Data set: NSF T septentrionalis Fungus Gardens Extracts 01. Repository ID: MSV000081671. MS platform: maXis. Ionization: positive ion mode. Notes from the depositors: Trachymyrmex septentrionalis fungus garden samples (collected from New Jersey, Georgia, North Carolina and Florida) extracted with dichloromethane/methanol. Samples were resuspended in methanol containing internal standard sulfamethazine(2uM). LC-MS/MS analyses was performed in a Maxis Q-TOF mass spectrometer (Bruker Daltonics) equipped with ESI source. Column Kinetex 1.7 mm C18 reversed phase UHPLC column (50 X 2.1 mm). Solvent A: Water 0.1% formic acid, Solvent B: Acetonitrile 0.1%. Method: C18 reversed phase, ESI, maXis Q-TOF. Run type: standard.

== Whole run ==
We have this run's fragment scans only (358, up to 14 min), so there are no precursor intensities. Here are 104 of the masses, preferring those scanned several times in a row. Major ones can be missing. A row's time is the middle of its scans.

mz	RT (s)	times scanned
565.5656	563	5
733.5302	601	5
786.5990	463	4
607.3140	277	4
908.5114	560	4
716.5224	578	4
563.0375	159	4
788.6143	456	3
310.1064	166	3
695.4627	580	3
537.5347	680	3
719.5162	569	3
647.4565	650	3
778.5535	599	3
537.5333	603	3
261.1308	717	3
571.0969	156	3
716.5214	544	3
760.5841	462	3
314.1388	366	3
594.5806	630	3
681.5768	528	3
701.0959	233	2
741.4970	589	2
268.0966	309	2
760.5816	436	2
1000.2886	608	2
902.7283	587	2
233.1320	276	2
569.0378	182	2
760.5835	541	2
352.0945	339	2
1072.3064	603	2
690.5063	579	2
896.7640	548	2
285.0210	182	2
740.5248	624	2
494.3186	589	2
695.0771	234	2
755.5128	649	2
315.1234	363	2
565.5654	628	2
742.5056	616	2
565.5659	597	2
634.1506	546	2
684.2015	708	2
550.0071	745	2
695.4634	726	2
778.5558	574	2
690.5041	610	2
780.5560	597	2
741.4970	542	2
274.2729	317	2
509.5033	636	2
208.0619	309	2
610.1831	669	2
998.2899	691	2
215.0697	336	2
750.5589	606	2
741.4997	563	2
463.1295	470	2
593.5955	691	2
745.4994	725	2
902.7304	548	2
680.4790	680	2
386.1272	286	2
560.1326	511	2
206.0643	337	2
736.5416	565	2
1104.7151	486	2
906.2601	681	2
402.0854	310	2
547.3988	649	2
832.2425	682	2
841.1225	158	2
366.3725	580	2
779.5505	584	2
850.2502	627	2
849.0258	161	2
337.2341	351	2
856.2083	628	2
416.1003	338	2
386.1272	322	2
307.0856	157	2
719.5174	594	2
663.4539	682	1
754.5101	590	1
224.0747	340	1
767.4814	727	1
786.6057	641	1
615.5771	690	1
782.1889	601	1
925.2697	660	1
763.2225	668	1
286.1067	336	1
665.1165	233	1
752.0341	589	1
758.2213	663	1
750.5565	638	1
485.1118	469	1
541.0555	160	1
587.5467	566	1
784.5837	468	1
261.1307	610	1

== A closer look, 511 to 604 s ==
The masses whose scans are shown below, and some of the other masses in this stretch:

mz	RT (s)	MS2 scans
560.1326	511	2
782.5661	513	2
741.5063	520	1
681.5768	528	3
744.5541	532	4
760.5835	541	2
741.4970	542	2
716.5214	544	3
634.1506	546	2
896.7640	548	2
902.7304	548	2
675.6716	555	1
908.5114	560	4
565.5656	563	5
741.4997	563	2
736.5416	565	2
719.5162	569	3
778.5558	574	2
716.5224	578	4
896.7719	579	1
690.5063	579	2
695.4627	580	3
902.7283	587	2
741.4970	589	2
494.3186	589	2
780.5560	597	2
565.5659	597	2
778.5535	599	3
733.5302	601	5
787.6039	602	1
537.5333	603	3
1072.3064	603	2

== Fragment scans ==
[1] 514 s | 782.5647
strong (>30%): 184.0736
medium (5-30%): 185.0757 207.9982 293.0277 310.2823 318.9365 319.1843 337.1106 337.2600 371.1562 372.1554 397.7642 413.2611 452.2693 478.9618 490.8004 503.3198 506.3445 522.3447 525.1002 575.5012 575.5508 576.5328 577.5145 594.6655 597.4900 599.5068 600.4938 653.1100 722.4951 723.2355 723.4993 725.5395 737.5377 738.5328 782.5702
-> Tentatively the lipid PC 36:4 (C44H80NO8P, [M+H]+). This scan alone may not settle the call. Confidence 0.63.
Peaks:
184.0736 = C5H15NO4P+
372.1554 = C17H27NO6P+
575.5012 = C37H67O4+
575.5508 = C35H76O3P+
576.5328 = C37H70NO3+
599.5068 = C42H65NO+•
737.5377 = C42H76NO7P+•
782.5702 = C44H81NO8P+ precursor

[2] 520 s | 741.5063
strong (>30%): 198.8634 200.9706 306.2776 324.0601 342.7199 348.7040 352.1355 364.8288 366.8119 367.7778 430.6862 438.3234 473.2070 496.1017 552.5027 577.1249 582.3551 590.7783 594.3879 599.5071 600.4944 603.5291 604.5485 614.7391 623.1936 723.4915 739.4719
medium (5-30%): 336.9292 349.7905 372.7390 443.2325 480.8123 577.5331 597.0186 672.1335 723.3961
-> Best ion formula, uncertain: C41H74O9P+. Another ion of the same compound would help confirm this.

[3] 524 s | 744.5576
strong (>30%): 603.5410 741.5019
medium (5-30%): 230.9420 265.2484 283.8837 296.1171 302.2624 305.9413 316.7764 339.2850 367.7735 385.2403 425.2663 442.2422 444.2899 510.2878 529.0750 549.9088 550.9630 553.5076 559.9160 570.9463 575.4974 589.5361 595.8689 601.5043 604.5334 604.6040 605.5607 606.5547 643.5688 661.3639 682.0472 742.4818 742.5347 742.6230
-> Best ion formula, uncertain: C41H78NO10+. This scan alone may not settle the call. Much of the strong signal is not assigned to this ion.

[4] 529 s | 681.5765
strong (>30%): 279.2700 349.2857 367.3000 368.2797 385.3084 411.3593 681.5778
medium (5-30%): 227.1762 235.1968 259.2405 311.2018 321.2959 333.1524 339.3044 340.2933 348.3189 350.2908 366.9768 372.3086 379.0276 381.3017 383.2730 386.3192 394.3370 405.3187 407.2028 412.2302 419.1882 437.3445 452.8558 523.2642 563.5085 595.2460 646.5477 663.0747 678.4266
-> Best ion formula, uncertain: C40H77N2O6+. This scan alone may not settle the call.

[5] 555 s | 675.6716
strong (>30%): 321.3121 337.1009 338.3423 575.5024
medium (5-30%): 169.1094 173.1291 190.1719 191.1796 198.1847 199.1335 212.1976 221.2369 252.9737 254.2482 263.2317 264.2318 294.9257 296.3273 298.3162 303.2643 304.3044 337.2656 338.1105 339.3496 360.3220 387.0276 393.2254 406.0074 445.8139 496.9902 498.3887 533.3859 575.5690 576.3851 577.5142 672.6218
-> Best ion formula, uncertain: C44H87N2O2+. This scan alone may not settle the call.

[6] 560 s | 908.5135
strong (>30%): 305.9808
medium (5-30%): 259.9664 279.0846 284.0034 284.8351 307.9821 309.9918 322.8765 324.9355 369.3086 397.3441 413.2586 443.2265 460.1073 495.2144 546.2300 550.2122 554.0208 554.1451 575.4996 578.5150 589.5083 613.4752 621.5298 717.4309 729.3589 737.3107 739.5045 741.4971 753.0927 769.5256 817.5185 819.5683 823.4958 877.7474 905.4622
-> Best ion formula, uncertain: C55H71N3NaO7+. Another ion of the same compound would help confirm this.

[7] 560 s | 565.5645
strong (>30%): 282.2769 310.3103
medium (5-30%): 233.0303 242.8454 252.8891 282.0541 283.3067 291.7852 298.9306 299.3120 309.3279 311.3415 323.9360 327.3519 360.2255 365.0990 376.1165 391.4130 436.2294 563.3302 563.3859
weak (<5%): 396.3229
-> Composition C36H73N2O2+; not identified further. This scan alone may not settle the call.

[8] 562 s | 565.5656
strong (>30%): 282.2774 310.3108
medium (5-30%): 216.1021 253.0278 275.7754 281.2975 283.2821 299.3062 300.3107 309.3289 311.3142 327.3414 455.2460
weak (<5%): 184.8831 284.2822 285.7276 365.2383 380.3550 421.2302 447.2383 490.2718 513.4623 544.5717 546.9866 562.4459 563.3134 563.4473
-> Composition C36H73N2O2+; not identified further. This scan alone may not settle the call.

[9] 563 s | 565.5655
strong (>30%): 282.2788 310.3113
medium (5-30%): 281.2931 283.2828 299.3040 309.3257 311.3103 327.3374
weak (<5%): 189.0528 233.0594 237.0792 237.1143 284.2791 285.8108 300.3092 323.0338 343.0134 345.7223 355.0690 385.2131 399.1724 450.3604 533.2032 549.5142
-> Likely N-[2-(hexadecanoylamino)ethyl]octadecanamide, CCCCCCCCCCCCCCCCCC(=O)NCCNC(=O)CCCCCCCCCCCCCCC or a close isomer (C36H72N2O2, [M+H]+). Confidence 0.72.
Peaks:
282.2788 = C18H36NO+
299.3040 = C18H39N2O+
309.3257 = C20H41N2+
310.3113 = C20H40NO+
327.3374 = C20H43N2O+

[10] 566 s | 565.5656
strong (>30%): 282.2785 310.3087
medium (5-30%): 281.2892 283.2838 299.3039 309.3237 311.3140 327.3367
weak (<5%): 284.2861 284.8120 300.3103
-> Likely N-[2-(hexadecanoylamino)ethyl]octadecanamide, CCCCCCCCCCCCCCCCCC(=O)NCCNC(=O)CCCCCCCCCCCCCCC or a close isomer (C36H72N2O2, [M+H]+). This scan alone may not settle the call. Confidence 0.74.
Peaks:
282.2785 = C18H36NO+
310.3087 = C20H40NO+
327.3367 = C20H43N2O+

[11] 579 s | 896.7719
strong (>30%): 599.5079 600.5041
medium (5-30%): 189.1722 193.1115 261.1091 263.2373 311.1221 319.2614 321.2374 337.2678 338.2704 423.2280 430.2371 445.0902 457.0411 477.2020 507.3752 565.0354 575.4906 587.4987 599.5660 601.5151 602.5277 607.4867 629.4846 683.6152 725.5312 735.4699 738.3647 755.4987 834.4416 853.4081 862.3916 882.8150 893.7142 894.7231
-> Best ion formula, uncertain: C57H102NO6+.

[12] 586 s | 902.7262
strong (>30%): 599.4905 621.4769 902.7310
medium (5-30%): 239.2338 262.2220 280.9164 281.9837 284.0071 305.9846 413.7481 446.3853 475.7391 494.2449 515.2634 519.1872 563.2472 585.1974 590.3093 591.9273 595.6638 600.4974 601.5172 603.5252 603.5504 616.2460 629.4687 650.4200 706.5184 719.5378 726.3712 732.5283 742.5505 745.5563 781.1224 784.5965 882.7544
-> Best ion formula, uncertain: C57H98NaO6+. What was isolated is the M+1 isotope of that ion.

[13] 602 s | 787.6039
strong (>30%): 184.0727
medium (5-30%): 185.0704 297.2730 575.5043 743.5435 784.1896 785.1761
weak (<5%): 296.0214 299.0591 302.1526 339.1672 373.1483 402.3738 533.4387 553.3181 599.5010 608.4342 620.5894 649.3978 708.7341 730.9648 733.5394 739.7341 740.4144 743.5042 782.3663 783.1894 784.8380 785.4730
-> Composition C44H85NO8P+; not identified further. What was isolated is the M+1 isotope of that ion. Confidence 0.94.

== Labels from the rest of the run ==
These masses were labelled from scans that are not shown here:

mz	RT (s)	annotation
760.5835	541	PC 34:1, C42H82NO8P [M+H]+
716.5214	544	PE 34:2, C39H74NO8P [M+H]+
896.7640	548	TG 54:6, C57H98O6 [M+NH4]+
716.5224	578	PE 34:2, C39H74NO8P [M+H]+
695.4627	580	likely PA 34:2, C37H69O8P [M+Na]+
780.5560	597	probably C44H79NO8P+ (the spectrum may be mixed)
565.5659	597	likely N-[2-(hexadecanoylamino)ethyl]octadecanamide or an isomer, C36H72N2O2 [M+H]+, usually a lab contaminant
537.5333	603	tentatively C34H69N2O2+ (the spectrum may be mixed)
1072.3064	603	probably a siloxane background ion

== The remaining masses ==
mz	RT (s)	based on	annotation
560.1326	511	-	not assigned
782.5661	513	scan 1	tentatively PC 36:4, C44H80NO8P [M+H]+
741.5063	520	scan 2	tentatively C41H74O9P+
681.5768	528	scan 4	tentatively C40H77N2O6+
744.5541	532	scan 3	tentatively C41H78NO10+ (the spectrum may be mixed)
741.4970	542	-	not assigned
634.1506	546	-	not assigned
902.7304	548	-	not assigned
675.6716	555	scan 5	tentatively C44H87N2O2+
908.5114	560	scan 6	tentatively C55H71N3NaO7+
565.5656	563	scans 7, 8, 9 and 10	likely N-[2-(hexadecanoylamino)ethyl]octadecanamide or an isomer, C36H72N2O2 [M+H]+, usually a lab contaminant
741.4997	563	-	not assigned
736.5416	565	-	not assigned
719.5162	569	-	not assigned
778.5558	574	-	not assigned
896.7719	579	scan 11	tentatively C57H102NO6+
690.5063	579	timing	probably [M+NH4]+ of the molecule that gives 695.4627 (likely PA 34:2)
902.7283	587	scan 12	perhaps an isotope peak of C57H98NaO6+
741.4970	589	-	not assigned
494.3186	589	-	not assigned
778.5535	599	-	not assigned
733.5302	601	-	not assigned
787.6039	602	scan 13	perhaps an isotope peak of C44H85NO8P+

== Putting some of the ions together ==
- At 580 s, 2 masses probably come from one molecule, likely PA 34:2 (C37H69O8P): 695.4627 [M+Na]+ and 690.5063 [M+NH4]+.